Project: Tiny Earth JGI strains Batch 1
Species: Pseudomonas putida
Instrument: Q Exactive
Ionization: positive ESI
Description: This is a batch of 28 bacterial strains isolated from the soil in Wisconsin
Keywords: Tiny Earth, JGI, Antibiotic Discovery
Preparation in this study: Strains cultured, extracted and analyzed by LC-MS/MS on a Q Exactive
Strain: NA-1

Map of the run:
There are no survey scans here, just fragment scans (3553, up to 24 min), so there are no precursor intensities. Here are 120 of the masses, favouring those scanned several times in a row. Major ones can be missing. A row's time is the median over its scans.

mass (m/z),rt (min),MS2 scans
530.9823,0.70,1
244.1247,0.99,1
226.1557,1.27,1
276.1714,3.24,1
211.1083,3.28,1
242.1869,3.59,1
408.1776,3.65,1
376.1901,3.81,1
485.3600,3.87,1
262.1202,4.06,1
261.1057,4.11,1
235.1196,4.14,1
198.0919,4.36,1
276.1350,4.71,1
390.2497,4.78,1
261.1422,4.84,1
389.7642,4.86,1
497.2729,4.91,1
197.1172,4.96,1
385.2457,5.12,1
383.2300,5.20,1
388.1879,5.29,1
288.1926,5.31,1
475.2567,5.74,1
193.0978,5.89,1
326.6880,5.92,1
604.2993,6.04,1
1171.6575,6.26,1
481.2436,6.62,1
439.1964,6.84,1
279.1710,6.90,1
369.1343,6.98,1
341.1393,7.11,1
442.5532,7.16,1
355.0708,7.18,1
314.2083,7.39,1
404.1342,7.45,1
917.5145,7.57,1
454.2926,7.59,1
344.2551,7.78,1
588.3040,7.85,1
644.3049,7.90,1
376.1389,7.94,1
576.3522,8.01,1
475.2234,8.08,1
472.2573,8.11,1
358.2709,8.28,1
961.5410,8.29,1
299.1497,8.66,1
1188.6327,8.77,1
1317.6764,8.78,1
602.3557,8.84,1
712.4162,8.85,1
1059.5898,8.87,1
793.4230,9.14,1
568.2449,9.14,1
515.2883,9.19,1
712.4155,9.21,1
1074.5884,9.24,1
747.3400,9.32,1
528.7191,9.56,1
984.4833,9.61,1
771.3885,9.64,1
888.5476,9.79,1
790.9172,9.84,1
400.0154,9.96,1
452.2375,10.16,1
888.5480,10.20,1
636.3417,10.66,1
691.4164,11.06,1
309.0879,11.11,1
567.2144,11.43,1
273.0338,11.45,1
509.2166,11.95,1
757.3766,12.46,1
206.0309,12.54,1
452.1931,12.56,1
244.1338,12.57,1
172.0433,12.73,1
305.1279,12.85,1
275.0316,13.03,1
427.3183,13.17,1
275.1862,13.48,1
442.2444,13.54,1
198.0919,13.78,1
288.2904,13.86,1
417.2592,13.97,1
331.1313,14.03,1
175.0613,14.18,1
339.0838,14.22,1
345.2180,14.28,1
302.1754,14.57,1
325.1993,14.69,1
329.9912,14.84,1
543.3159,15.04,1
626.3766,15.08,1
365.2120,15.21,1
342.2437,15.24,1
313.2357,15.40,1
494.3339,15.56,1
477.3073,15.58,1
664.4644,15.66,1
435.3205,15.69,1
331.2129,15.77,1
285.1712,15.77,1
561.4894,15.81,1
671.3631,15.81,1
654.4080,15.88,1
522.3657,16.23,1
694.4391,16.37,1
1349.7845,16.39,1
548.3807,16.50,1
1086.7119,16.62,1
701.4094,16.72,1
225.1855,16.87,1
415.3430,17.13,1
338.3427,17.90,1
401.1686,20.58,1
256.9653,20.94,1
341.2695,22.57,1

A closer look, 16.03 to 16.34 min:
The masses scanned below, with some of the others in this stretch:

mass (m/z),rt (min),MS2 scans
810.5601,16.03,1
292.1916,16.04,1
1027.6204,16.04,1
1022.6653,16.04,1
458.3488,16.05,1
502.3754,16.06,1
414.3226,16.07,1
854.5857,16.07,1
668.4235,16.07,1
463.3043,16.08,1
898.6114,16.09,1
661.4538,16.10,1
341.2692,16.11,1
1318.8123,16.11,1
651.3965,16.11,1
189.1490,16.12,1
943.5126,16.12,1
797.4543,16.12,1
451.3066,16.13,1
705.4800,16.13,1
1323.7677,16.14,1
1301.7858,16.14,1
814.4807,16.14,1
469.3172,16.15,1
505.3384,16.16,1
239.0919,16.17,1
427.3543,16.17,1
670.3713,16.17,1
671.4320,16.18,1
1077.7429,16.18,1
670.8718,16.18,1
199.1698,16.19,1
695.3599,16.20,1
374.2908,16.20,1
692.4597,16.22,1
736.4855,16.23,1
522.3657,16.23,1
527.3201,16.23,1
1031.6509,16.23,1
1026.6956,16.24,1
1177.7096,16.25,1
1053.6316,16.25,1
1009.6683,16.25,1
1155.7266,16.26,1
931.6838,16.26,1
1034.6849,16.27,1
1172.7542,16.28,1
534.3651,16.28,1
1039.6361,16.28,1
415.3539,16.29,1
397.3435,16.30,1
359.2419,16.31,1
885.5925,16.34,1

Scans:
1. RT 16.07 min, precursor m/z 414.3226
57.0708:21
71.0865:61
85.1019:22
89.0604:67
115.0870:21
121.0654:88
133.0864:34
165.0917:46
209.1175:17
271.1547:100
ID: The ion is C23H44NO5+. (p = 1.00)

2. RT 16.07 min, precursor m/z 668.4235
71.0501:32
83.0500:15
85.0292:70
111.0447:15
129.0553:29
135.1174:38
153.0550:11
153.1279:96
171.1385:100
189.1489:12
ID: Ion C32H62NO13+, likely [M+NH4]+ of C32H58O13; structure open. (p = 0.99).
Chance of each structure for C32H58O13 [M+NH4]+: Rha-Rha-C10-C10, CCCCCCCC(CC(=O)O)OC(=O)CC(CCCCCCC)OC1OC(C)C(O)C(O)C1OC1OC(C)C(O)C(O)C1O (0.17); CCCCCCCC(CC(=O)O)OC(=O)CC(CCCCCCC)OC1OC(C)C(O)C(OC2OC(C)C(O)C(O)C2O)C1O (0.06); not listed (0.77)

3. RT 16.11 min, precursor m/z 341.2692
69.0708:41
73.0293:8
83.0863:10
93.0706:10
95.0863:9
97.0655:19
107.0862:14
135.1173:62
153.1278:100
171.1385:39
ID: The ion is C20H37O4+. (p = 1.00)

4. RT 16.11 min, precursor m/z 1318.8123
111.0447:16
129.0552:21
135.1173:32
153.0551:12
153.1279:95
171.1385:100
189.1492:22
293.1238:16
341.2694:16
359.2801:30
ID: Best ion formula, uncertain: C64H120NO26+. (p = 0.58)

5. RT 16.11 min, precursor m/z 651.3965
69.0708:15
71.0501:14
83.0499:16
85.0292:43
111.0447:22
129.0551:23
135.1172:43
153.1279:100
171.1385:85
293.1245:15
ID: The ion is C32H59O13+. (p = 1.00)

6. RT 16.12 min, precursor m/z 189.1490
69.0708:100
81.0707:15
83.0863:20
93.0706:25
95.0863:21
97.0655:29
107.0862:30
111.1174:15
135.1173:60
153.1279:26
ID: The ion is C10H21O3+. (p = 1.00)

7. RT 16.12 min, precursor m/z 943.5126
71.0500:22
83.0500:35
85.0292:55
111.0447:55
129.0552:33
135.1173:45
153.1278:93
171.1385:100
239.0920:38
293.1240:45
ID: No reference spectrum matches. Formula: undetermined. Low-mass fragments fit 171.1385 C10H19O2+, 153.1278 C10H17O+, 135.1173 C10H15+, 111.0447 C6H7O2+, 85.0292 C4H5O2+.

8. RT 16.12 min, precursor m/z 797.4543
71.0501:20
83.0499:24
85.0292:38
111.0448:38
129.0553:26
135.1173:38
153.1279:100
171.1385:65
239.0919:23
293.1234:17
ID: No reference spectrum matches. Formula: undetermined. Low-mass fragments fit 171.1385 C10H19O2+, 153.1279 C10H17O+, 135.1173 C10H15+, 111.0448 C6H7O2+, 85.0292 C4H5O2+.

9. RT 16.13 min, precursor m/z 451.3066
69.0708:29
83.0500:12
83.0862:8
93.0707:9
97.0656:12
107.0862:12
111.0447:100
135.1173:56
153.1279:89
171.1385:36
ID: The ion is C26H43O6+. Another ion of the same compound would help confirm this. (p = 0.94)

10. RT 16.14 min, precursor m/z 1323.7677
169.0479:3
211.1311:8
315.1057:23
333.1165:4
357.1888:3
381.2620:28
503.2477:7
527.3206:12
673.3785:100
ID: The ion is C64H116NaO26+. Much of the strong signal is not assigned to this ion.

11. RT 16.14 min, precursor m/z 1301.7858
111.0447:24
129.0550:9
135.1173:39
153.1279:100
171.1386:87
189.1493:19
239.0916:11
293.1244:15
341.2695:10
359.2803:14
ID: Ion C64H117O26+, likely [2M+H]+ of C32H58O13; structure open. Another ion of the same compound would help confirm this. (p = 0.76)

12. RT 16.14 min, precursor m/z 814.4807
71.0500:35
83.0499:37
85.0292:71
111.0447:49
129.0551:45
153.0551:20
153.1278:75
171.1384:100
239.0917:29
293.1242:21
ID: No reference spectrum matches. Formula: undetermined. Low-mass fragments fit 171.1384 C10H19O2+, 153.1278 C10H17O+, 129.0551 C6H9O3+, 111.0447 C6H7O2+, 85.0292 C4H5O2+.

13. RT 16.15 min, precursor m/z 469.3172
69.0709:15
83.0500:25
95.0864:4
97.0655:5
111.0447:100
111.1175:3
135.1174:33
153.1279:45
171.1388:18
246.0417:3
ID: The ion is C26H45O7+. (p = 0.96)

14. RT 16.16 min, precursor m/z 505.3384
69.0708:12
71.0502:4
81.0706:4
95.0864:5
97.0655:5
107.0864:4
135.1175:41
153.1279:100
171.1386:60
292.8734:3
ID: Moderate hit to Rha-C10-C10, CCCCCCCC(CC(=O)O)OC(=O)CC(CCCCCCC)OC1OC(C)C(O)C(O)C1O; C26H48O9 as [M+H]+. The formula is firmer than the structure.

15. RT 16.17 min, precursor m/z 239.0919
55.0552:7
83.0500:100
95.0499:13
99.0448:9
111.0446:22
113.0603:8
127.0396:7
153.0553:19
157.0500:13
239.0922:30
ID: The ion is C12H15O5+. (p = 0.96)

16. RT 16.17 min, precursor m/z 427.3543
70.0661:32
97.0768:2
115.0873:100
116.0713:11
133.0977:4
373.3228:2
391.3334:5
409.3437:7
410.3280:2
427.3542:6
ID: The ion is C24H47N2O4+. (p = 1.00) Likely class: Carboxylic acids and derivatives.

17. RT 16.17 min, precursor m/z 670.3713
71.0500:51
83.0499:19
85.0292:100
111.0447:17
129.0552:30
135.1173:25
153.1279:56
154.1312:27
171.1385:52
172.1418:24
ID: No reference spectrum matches. Ranked ion formulas (unconfirmed): C36H52N3O9+, score 0.08. Low-mass fragments fit 171.1385 C10H19O2+, 153.1279 C10H17O+, 135.1173 C10H15+, 129.0552 C6H9O3+, 85.0292 C4H5O2+.

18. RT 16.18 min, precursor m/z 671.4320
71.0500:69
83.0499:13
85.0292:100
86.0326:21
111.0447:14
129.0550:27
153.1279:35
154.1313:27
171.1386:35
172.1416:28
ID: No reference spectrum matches. Formula: undetermined. Low-mass fragments fit 171.1386 C10H19O2+, 153.1279 C10H17O+, 129.0550 C6H9O3+, 111.0447 C6H7O2+, 85.0292 C4H5O2+.

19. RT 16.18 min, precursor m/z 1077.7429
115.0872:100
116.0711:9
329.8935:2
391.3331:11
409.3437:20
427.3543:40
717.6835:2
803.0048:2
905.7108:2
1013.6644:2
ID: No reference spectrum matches. Formula: undetermined. Low-mass fragments fit 116.0711 C5H10NO2+, 115.0872 C5H11N2O+.

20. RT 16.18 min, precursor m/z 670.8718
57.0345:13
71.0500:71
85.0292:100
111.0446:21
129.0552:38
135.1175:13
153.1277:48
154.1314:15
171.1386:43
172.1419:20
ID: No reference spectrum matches. Formula: undetermined. Low-mass fragments fit 171.1386 C10H19O2+, 153.1277 C10H17O+, 129.0552 C6H9O3+, 111.0446 C6H7O2+, 85.0292 C4H5O2+.

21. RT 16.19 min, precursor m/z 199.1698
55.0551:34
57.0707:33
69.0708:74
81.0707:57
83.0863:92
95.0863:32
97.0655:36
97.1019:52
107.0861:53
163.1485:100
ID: The ion is C12H23O2+. (p = 1.00)

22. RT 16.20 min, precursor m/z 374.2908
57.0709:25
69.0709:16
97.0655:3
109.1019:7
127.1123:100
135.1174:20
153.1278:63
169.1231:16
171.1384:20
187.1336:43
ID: Best ion formula, uncertain: C20H40NO5+. (p = 0.79)

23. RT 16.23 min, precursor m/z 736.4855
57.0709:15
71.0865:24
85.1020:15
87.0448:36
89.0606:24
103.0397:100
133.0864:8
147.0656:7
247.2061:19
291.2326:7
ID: Ion C37H70NO13+, likely [M+NH4]+ of C37H66O13; structure open. (p = 0.97). Likely class: Phenol ethers.
Chance of each structure for C37H66O13 [M+NH4]+: CCCCCCCCCc1ccc(OCCOCCOCCOCCOCCOCCOCCOCCOCCOCCOCC(=O)O)cc1 (0.45); CCC(C)CCC(CC)c1ccc(OCCOCCOCCOCCOCCOCCOCCOCCOCCOCCOCC(=O)O)cc1 (0.07); not listed (0.48)

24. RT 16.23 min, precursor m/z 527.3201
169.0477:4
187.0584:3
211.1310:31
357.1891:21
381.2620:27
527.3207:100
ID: Rha-C10-C10, CCCCCCCC(CC(=O)O)OC(=O)CC(CCCCCCC)OC1OC(C)C(O)C(O)C1O or a close isomer (C26H48O9, [M+Na]+). (p = 0.94). Likely class: Fatty Acyls.
Chance of each structure for C26H48O9 [M+Na]+: Rha-C10-C10, CCCCCCCC(CC(=O)O)OC(=O)CC(CCCCCCC)OC1OC(C)C(O)C(O)C1O (0.40); not listed (0.60)

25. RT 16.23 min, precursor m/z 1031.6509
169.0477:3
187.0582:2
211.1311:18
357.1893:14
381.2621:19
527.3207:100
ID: Comes out with scan 14, and together they fit one molecule, C26H48O9, as [M+H]+ there and [2M+Na]+ here. The ion is then C52H96NaO18+.

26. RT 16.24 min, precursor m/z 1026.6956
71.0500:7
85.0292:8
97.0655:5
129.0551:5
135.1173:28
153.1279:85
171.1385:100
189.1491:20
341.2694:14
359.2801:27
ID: Comes out with scan 14, and the two masses fit one molecule, C26H48O9, as [M+H]+ there and [2M+NH4]+ here. Likely Rha-C10-C10, CCCCCCCC(CC(=O)O)OC(=O)CC(CCCCCCC)OC1OC(C)C(O)C(O)C1O or a close isomer (C26H48O9, [2M+NH4]+). (p = 0.73) Likely class: Fatty Acyls. Another ion of the same compound would help confirm this.

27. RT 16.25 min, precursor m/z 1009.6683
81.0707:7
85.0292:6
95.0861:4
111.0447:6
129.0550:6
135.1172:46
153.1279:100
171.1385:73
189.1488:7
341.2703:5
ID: Appears at about the same time as scan 26, and the two masses fit one molecule, C26H48O9, as [2M+NH4]+ there and [2M+H]+ here. The ion is then C52H97O18+.

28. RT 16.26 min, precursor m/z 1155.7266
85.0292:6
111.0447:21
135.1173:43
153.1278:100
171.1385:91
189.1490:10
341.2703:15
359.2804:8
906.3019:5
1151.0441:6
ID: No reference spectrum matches. Formula: undetermined. Low-mass fragments fit 171.1385 C10H19O2+, 153.1278 C10H17O+, 135.1173 C10H15+, 111.0447 C6H7O2+, 85.0292 C4H5O2+.

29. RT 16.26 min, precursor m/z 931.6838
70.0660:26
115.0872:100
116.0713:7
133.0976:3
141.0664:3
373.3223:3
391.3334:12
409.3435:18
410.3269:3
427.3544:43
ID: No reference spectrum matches. Formula: undetermined. Low-mass fragments fit 116.0713 C5H10NO2+, 115.0872 C5H11N2O+.

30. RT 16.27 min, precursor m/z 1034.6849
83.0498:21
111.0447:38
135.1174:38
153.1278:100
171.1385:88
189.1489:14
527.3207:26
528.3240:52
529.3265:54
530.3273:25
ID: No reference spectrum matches. Formula: undetermined. Low-mass fragments fit 171.1385 C10H19O2+, 153.1278 C10H17O+, 135.1174 C10H15+, 111.0447 C6H7O2+, 83.0498 C5H7O+.

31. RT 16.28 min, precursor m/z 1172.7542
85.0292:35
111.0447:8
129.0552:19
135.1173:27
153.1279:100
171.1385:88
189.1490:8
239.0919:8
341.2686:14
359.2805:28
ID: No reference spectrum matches. Formula: undetermined. Low-mass fragments fit 171.1385 C10H19O2+, 153.1279 C10H17O+, 135.1173 C10H15+, 129.0552 C6H9O3+, 85.0292 C4H5O2+.

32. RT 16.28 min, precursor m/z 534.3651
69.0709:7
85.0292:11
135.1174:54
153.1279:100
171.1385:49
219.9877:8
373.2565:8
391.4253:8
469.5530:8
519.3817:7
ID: The ion is C27H52NO9+. (p = 0.98)

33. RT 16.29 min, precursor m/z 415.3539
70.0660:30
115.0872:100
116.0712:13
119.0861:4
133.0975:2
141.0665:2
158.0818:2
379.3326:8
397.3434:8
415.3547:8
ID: Ion C23H47N2O4+, likely [M+H]+ of C23H46N2O4; structure open. (p = 1.00). Likely class: Carboxylic acids and derivatives.
Chance of each structure for C23H46N2O4 [M+H]+: 3-hydroxyoctadecanoyl ornithine, CCCCCCCCCCCCCCCC(O)CC(=O)NC(CCCN)C(=O)O (0.19); not listed (0.81)

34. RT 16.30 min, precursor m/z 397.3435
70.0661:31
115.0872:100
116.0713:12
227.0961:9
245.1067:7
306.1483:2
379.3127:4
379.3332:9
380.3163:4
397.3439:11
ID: Elutes with scan 33, and the two masses fit one molecule, C23H46N2O4, as [M+H]+ there and [M+H-H2O]+ here. The ion is then C23H45N2O3+.

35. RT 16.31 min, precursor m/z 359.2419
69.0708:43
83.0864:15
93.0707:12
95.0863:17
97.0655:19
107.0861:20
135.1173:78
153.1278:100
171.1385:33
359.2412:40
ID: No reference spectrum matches. Formula: undetermined. Low-mass fragments fit 171.1385 C10H19O2+, 153.1278 C10H17O+, 135.1173 C10H15+, 107.0861 C8H11+, 97.0655 C6H9O+.

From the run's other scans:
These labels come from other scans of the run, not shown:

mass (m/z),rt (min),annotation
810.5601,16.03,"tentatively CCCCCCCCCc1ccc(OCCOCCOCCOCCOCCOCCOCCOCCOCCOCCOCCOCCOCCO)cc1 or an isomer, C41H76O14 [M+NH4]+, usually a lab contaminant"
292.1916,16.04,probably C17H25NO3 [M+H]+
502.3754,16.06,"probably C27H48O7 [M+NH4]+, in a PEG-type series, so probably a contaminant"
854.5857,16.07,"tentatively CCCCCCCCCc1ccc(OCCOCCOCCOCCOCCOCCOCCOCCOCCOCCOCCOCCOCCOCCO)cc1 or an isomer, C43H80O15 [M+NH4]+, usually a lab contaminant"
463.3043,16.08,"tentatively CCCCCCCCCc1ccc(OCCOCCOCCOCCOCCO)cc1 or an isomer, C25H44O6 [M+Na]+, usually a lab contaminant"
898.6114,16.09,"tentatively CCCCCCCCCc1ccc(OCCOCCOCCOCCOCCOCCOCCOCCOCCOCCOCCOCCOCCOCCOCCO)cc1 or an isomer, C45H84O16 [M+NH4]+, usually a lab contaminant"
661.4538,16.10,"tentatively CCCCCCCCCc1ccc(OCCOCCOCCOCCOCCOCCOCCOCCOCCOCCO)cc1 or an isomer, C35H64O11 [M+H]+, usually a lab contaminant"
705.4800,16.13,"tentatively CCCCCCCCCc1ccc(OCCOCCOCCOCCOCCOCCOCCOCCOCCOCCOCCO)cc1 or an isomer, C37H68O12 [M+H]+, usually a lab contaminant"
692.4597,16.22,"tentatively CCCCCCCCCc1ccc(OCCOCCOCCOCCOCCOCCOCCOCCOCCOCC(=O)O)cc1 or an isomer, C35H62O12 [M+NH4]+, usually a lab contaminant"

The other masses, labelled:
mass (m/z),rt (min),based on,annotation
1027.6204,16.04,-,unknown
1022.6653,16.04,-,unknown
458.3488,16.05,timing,"probably [M+NH4]+ of the molecule that gives 463.3043 (tentatively CCCCCCCCCc1ccc(OCCOCCOCCOCCOCCO)cc1 or an isomer), usually a lab contaminant"
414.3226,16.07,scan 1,"C23H44NO5+, in a PEG-type series, so probably a contaminant"
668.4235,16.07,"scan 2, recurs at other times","probably C32H58O13 [M+NH4]+ (perhaps background, or a peak's tail)"
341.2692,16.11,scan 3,C20H37O4+
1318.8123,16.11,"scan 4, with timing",probably [2M+NH4]+ of the molecule that gives 1301.7858 (C32H58O13)
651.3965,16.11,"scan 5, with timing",probably [M+H]+ of the molecule that gives 1301.7858 (C32H58O13)
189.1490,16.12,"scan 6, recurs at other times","C10H21O3+ (perhaps background, or a peak's tail)"
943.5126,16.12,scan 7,unknown
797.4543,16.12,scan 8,unknown
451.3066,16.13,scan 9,probably C26H43O6+
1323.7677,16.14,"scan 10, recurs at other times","probably C64H116NaO26+ (the spectrum may be mixed) (perhaps background, or a peak's tail)"
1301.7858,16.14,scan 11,probably C32H58O13 [2M+H]+
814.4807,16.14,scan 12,unknown
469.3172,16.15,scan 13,C26H45O7+
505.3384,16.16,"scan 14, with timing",probably [M+H]+ of the molecule that gives 1026.6956 (likely Rha-C10-C10 or an isomer)
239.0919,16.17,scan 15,C12H15O5+
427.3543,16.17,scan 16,C24H47N2O4+
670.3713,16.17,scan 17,unknown
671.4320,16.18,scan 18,unknown
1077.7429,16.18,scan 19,unknown
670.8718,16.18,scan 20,unknown
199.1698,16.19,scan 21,C12H23O2+
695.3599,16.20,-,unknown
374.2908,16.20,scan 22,tentatively C20H40NO5+
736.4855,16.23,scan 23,probably C37H66O13 [M+NH4]+
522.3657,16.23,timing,probably [M+NH4]+ of the molecule that gives 1026.6956 (likely Rha-C10-C10 or an isomer)
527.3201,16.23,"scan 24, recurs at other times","Rha-C10-C10 or an isomer, C26H48O9 [M+Na]+ (perhaps background, or a peak's tail)"
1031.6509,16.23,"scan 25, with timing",probably [2M+Na]+ of the molecule that gives 1026.6956 (likely Rha-C10-C10 or an isomer)
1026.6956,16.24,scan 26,"likely Rha-C10-C10 or an isomer, C26H48O9 [2M+NH4]+"
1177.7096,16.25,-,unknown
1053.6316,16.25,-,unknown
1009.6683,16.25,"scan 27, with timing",probably [2M+H]+ of the molecule that gives 1026.6956 (likely Rha-C10-C10 or an isomer)
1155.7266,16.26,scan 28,unknown
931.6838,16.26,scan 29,unknown
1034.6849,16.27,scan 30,unknown
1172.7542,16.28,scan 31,unknown
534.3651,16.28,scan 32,C27H52NO9+
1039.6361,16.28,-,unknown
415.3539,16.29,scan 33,probably C23H46N2O4 [M+H]+
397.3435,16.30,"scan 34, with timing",probably [M+H-H2O]+ of the molecule that gives 415.3539 (C23H46N2O4)
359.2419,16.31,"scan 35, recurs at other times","unknown (perhaps background, or a peak's tail)"
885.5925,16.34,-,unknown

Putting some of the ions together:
- At 16.08 min, 2 masses probably come from one molecule, tentatively CCCCCCCCCc1ccc(OCCOCCOCCOCCOCCO)cc1 or an isomer (C25H44O6), usually a lab contaminant: 463.3043 [M+Na]+ and 458.3488 [M+NH4]+.
- At 16.14 min, 3 masses probably come from one molecule, C32H58O13: 1301.7858 [2M+H]+, 651.3965 [M+H]+ and 1318.8123 [2M+NH4]+.
- At 16.24 min, 5 masses probably come from one molecule, likely Rha-C10-C10 or an isomer (C26H48O9): 1026.6956 [2M+NH4]+, 505.3384 [M+H]+, 522.3657 [M+NH4]+, 1009.6683 [2M+H]+ and 1031.6509 [2M+Na]+.
- At 16.29 min, 2 masses probably come from one molecule, C23H46N2O4: 415.3539 [M+H]+ and 397.3435 [M+H-H2O]+.